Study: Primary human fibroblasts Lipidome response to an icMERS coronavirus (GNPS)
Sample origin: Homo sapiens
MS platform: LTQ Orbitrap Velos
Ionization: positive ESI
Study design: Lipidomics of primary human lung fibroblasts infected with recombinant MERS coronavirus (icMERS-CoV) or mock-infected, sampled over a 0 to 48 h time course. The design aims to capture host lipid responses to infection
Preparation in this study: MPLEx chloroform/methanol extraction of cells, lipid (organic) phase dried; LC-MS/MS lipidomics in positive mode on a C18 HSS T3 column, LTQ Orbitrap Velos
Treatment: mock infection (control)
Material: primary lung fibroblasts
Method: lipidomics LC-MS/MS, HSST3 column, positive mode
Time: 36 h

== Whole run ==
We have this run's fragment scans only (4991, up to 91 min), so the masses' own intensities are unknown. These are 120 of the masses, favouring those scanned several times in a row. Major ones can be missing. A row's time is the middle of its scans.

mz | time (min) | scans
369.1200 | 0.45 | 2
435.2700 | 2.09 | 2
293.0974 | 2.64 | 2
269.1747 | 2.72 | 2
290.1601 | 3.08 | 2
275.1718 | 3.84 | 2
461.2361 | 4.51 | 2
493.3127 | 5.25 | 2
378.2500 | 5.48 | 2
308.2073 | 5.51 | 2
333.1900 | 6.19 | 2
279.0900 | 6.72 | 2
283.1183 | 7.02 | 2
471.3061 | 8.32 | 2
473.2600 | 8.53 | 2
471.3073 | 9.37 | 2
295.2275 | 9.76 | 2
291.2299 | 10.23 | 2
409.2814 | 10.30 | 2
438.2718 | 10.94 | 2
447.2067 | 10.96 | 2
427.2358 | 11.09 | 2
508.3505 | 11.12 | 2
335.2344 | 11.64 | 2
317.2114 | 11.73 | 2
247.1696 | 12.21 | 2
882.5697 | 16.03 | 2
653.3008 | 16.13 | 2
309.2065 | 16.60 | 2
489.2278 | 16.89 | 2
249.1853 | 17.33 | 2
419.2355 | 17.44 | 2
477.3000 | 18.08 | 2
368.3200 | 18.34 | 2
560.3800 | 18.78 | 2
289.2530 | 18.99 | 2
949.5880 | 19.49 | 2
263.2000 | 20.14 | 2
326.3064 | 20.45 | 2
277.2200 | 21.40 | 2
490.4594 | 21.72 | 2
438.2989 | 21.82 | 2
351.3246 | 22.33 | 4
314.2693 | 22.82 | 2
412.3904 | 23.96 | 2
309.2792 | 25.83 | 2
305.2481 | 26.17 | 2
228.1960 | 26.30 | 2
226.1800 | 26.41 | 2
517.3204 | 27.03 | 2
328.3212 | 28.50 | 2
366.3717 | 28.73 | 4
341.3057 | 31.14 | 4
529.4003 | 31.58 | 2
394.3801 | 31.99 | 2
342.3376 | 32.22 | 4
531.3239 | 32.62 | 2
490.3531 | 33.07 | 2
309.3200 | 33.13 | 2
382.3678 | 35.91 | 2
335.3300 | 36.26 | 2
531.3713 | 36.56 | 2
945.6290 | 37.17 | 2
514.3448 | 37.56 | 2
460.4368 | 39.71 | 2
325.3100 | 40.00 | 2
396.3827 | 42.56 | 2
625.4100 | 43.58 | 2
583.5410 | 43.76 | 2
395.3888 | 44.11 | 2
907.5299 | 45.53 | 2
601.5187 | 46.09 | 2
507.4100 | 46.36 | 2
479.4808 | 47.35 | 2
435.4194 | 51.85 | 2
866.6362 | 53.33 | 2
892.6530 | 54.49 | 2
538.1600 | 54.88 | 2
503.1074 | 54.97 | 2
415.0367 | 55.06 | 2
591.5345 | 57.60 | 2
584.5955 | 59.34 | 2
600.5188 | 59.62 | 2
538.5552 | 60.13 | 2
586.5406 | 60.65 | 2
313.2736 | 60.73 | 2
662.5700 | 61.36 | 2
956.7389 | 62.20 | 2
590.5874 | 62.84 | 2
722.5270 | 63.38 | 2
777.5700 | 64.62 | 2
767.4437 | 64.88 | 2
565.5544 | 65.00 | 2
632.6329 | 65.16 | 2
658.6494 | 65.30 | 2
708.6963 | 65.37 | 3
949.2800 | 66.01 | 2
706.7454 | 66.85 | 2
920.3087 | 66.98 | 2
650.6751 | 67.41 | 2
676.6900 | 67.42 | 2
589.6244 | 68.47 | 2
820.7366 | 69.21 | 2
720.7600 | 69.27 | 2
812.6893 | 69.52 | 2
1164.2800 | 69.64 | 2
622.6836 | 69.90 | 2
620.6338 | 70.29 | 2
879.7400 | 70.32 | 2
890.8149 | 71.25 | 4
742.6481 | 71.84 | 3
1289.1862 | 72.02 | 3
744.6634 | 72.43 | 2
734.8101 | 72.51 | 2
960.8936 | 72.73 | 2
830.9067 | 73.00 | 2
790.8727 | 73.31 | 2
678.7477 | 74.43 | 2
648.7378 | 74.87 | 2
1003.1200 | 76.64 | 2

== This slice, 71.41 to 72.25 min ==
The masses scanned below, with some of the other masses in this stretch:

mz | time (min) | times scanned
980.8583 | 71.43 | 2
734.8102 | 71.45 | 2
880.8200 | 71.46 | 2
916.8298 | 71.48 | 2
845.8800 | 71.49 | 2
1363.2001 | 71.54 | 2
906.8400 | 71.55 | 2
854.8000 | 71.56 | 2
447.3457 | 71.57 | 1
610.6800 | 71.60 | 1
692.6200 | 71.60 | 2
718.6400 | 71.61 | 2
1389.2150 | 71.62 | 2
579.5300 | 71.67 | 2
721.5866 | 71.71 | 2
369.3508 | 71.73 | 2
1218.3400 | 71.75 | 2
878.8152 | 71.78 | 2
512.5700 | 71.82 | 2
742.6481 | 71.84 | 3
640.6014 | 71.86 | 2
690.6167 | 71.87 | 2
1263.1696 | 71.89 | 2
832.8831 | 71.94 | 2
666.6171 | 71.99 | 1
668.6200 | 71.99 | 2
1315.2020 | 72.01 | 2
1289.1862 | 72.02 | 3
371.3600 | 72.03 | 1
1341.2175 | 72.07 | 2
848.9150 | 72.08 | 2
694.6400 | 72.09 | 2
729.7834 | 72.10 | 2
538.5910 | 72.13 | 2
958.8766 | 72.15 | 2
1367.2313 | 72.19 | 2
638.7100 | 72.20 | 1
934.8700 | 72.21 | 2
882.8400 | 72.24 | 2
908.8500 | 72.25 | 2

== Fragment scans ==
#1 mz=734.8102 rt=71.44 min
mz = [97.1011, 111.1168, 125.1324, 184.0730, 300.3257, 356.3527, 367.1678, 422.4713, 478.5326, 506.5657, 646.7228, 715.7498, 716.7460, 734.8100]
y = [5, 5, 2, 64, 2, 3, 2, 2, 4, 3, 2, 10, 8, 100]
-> Small ions: 111.1168 C8H15+, 97.1011 C7H13+. Formula: undetermined. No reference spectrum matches.

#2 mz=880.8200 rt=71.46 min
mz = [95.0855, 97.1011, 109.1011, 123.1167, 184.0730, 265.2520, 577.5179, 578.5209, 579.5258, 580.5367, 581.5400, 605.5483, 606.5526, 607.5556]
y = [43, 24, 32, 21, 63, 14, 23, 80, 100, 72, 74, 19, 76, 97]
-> Small ions: 123.1167 C9H15+, 109.1011 C8H13+, 97.1011 C7H13+, 95.0855 C7H11+. Formula: undetermined. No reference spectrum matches.

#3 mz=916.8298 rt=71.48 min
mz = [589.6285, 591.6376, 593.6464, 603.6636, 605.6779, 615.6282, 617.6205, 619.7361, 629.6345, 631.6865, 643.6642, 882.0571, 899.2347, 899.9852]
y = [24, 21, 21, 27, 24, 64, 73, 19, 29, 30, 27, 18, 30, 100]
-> Tentative composition C58H110NO6+.

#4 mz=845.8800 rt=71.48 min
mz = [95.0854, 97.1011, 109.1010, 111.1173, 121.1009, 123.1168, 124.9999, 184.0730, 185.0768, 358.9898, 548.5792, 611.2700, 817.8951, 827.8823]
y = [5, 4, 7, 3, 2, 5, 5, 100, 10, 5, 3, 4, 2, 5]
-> Small ions: 109.1010 C8H13+, 95.0854 C7H11+. Formula: undetermined. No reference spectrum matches.

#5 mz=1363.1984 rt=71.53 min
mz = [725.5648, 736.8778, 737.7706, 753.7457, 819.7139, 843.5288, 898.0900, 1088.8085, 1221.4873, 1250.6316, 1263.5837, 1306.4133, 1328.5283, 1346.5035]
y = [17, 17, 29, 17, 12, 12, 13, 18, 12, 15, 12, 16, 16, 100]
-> Tentative composition C94H156NO4+. This ion alone may not settle the call. Some main peaks are unassigned, so the spectrum may be mixed.

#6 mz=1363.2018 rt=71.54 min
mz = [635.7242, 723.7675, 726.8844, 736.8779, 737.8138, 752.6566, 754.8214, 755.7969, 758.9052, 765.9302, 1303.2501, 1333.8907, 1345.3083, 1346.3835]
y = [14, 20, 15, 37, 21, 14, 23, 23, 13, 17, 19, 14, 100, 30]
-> Tentative composition C94H156NO4+. This ion alone may not settle the call. Some main peaks are unassigned, so the spectrum may be mixed.

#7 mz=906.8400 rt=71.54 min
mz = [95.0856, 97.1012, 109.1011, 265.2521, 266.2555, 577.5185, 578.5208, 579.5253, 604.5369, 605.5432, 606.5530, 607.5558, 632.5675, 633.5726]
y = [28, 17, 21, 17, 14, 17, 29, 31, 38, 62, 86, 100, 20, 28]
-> Small ions: 109.1011 C8H13+, 97.1012 C7H13+, 95.0856 C7H11+. Formula: undetermined. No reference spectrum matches.

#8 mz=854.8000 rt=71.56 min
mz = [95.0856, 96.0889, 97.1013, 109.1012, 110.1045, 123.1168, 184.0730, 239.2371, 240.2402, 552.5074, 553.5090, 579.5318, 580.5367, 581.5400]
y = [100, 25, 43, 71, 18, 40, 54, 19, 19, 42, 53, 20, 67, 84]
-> Small ions: 123.1168 C9H15+, 109.1012 C8H13+, 97.1013 C7H13+, 95.0856 C7H11+. Formula: undetermined. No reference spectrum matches.

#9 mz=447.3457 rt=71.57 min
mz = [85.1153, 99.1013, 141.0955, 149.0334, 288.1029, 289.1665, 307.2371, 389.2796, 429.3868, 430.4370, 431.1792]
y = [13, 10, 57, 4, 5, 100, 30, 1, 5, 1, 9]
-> Tentative composition C28H47O4+. This scan alone may not settle the call. Some main peaks are unassigned, so the spectrum may be mixed.

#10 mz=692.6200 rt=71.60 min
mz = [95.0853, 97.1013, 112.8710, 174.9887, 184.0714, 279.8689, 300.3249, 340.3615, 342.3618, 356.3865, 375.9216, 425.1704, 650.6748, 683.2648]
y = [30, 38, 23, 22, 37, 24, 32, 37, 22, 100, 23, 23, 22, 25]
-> Small ions: 97.1013 C7H13+, 95.0853 C7H11+. Formula: undetermined. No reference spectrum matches.

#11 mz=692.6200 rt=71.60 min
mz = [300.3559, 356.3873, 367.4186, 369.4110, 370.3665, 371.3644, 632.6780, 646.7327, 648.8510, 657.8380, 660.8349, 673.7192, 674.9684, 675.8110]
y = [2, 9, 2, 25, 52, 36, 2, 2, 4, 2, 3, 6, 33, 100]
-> Tentative composition C43H82NO5+. This scan alone may not settle the call.

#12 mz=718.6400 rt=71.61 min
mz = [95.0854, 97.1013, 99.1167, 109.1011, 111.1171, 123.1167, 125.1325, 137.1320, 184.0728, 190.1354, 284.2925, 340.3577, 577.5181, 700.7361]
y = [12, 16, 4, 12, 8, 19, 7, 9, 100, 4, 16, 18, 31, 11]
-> Small ions: 137.1320 C10H17+, 125.1325 C9H17+, 123.1167 C9H15+, 111.1171 C8H15+, 109.1011 C8H13+, 97.1013 C7H13+, 95.0854 C7H11+. Formula: undetermined. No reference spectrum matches.

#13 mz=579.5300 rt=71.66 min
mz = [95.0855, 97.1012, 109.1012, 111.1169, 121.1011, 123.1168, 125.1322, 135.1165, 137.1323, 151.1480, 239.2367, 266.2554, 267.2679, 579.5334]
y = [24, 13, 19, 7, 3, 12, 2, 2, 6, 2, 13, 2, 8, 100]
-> Tentative composition C37H71O4+.
Peak assignments: 95.0855: C7H11+; 97.1012: C7H13+; 109.1012: C8H13+; 111.1169: C8H15+; 121.1011: C9H13+; 123.1168: C9H15+; 125.1322: C9H17+; 135.1165: C10H15+; 137.1323: C10H17+; 151.1480: C11H19+; 239.2367: C16H31O+; 267.2679: C18H35O+; 579.5334: C37H71O4+ (precursor)

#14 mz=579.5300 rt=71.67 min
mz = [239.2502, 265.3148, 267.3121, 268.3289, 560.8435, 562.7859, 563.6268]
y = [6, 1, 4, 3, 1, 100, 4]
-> The ion is C37H71O4+. This scan alone may not settle the call. Some main peaks are unassigned, so the spectrum may be mixed.

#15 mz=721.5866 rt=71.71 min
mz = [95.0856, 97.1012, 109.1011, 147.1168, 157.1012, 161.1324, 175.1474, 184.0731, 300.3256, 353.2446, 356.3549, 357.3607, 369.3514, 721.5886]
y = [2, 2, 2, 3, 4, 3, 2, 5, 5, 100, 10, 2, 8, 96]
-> A weak lead: CE 22:5, C49H78O2, [M+Na]+. Confidence 0.65.
Peak assignments: 157.1012: C12H13+; 353.2446: C22H34NaO2+; 721.5886: C49H78NaO2+ (precursor)

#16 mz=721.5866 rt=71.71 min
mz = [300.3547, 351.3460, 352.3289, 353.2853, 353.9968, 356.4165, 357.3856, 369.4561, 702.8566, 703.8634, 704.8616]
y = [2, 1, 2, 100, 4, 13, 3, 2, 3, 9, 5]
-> A weak lead: CE 22:5, C49H78O2, [M+Na]+. This scan alone may not settle the call. Confidence 0.62.
Peak assignments: 353.2853: C25H37O+

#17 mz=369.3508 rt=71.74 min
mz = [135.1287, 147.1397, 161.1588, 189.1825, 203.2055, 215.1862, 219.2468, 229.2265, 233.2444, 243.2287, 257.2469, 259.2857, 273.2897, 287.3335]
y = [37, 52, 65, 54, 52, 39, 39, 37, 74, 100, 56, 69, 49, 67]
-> The ion is C27H45+. This scan alone may not settle the call. Some main peaks are unassigned, so the spectrum may be mixed.

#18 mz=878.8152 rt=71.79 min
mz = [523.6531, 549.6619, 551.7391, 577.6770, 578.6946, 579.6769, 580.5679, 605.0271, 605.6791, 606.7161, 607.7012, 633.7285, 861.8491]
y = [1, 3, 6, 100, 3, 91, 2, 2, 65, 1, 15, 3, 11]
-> Tentative composition C55H108NO6+.

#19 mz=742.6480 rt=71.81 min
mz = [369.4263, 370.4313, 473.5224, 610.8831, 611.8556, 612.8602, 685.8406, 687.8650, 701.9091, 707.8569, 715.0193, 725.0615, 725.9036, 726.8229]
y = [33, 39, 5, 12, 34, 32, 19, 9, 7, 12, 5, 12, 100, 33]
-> Tentative composition C51H84NO2+. This scan alone may not settle the call. Some main peaks are unassigned, so the spectrum may be mixed.

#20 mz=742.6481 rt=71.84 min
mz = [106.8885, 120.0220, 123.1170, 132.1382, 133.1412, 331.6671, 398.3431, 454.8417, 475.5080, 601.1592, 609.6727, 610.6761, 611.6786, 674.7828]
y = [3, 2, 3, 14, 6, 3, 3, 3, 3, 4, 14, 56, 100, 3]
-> Tentative composition C51H84NO2+. This scan alone may not settle the call. Some main peaks are unassigned, so the spectrum may be mixed.

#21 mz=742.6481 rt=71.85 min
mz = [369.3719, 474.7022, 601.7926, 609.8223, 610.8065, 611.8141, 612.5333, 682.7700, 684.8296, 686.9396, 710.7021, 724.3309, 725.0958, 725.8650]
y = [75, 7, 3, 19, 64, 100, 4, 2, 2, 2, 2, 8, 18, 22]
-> Tentative composition C51H84NO2+. This scan alone may not settle the call. Some main peaks are unassigned, so the spectrum may be mixed.

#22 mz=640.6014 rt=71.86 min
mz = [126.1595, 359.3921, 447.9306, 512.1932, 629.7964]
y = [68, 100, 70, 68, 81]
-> Tentative composition C43H78NO2+. This scan alone may not settle the call.

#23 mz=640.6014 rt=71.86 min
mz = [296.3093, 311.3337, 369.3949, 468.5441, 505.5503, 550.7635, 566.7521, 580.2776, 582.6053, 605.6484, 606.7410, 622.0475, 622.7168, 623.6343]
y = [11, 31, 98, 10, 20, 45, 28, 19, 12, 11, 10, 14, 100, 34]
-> Tentative composition C43H78NO2+. This scan alone may not settle the call.

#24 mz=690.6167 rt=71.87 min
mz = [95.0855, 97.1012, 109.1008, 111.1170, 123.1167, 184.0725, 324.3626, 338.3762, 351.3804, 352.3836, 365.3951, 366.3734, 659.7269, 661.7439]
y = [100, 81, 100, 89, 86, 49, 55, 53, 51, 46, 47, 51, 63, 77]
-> Small ions: 123.1167 C9H15+, 111.1170 C8H15+, 109.1008 C8H13+, 97.1012 C7H13+, 95.0855 C7H11+. Tentative formulas, best first: C47H80NO2+ 0.37. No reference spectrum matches.

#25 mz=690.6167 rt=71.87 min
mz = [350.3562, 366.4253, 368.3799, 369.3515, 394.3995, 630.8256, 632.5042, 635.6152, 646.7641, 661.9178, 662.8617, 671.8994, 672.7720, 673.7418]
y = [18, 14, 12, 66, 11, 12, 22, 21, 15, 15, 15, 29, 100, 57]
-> cholesteryl ester; CE 20:4; C47H76O2; [M+NH4]+.
Peak assignments: 369.3515: C27H45+; 635.6152: C45H79O+ loss of C2HNO

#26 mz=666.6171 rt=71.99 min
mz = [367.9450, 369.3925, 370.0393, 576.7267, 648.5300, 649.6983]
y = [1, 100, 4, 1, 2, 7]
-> The ion is C45H80NO2+. This scan alone may not settle the call. Some main peaks are unassigned, so the spectrum may be mixed.

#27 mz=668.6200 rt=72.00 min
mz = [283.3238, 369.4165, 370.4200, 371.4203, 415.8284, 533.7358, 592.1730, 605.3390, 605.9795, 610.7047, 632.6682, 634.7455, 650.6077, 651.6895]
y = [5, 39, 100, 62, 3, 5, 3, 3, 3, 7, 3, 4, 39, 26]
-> Tentative composition C41H82NO5+.

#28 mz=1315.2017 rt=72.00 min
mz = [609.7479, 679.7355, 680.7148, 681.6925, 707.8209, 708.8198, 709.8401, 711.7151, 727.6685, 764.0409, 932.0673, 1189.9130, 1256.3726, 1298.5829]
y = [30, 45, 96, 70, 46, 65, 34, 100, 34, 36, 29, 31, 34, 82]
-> Tentative composition C90H156NO4+. This ion alone may not settle the call. Some main peaks are unassigned, so the spectrum may be mixed.

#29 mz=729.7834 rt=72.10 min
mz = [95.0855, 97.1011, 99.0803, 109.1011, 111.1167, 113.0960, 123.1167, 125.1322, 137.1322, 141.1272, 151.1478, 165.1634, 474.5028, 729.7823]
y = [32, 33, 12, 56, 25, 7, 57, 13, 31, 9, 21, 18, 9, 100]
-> Tentative formulas, best first: C51H101O+ 0.76. Top candidate: [M+H]+ of C51H100O. Assuming C51H101O+: assigned product ions: 165.1634 C12H21+, 151.1478 C11H19+, 141.1272 C9H17O+, 137.1322 C10H17+, 125.1322 C9H17+, 123.1167 C9H15+, 113.0960 C7H13O+, 111.1167 C8H15+, 109.1011 C8H13+, 99.0803 C6H11O+, 97.1011 C7H13+, 95.0855 C7H11+. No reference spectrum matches.

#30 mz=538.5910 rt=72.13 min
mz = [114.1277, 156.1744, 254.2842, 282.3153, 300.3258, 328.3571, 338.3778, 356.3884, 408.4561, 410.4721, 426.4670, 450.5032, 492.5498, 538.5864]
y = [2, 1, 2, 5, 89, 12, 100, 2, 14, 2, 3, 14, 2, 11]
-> Ion C36H76NO+, likely [M+H]+ of C36H75NO; structure open. Confidence 0.86. Class: Organonitrogen compounds.
Peak assignments: 282.3153: C19H40N+; 300.3258: C19H42NO+; 328.3571: C21H46NO+; 338.3778: C23H48N+; 408.4561: C28H58N+ loss of C8H18O; 450.5032: C31H64N+ loss of C5H12O; 538.5864: C36H76NO+ (precursor)

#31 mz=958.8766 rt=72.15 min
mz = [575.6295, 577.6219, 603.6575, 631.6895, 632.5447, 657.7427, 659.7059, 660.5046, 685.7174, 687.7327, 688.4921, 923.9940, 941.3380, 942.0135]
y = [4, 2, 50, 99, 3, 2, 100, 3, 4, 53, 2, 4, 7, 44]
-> Tentative composition C61H116NO6+.

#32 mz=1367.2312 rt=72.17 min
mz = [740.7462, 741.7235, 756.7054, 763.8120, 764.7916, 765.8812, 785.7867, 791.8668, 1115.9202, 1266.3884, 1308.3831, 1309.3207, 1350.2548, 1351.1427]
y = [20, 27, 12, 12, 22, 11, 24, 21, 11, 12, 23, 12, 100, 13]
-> Tentative composition C94H160NO4+. This ion alone may not settle the call. Some main peaks are unassigned, so the spectrum may be mixed.

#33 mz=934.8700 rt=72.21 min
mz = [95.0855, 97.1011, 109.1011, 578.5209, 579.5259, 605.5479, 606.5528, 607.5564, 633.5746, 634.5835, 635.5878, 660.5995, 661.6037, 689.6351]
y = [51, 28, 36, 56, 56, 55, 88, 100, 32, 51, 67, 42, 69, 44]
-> Tentative composition C59H114NO6+. The selected precursor is its M+2 isotope peak. Confidence 0.75.

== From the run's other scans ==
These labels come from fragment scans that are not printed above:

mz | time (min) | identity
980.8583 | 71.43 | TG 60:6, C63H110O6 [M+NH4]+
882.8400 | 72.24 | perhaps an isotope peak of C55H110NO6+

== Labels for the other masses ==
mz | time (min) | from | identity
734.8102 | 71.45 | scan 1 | no label
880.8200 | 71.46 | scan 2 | no label
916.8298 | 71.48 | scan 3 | tentatively C58H110NO6+
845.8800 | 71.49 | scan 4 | no label
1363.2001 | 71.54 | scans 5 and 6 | tentatively C94H156NO4+ (the spectrum may be mixed)
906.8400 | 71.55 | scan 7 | no label
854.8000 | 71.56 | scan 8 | no label
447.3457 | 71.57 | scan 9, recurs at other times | tentatively C28H47O4+ (the spectrum may be mixed) (perhaps background, or a peak's tail)
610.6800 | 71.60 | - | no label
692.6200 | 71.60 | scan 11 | tentatively C43H82NO5+
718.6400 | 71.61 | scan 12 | no label
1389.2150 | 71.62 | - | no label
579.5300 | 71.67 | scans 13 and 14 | tentatively C37H71O4+
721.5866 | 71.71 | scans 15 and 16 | tentatively CE 22:5, C49H78O2 [M+Na]+
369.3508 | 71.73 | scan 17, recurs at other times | probably C27H45+ (the spectrum may be mixed) (perhaps background, or a peak's tail)
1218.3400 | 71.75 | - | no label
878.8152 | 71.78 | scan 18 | tentatively C55H108NO6+
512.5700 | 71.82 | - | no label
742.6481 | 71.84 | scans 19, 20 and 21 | tentatively C51H84NO2+ (the spectrum may be mixed)
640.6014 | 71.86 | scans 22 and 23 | tentatively C43H78NO2+
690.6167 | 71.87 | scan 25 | CE 20:4, C47H76O2 [M+NH4]+
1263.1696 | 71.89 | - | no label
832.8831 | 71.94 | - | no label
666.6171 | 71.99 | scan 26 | probably C45H80NO2+ (the spectrum may be mixed)
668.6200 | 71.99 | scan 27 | tentatively C41H82NO5+
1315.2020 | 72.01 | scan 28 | tentatively C90H156NO4+ (the spectrum may be mixed)
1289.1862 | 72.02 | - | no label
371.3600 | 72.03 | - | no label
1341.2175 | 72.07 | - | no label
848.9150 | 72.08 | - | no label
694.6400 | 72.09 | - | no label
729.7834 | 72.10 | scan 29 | no label
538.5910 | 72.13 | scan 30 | probably C36H75NO [M+H]+
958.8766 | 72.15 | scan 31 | tentatively C61H116NO6+
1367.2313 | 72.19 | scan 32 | tentatively C94H160NO4+ (the spectrum may be mixed)
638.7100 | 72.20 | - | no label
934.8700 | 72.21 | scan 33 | perhaps an isotope peak of C59H114NO6+
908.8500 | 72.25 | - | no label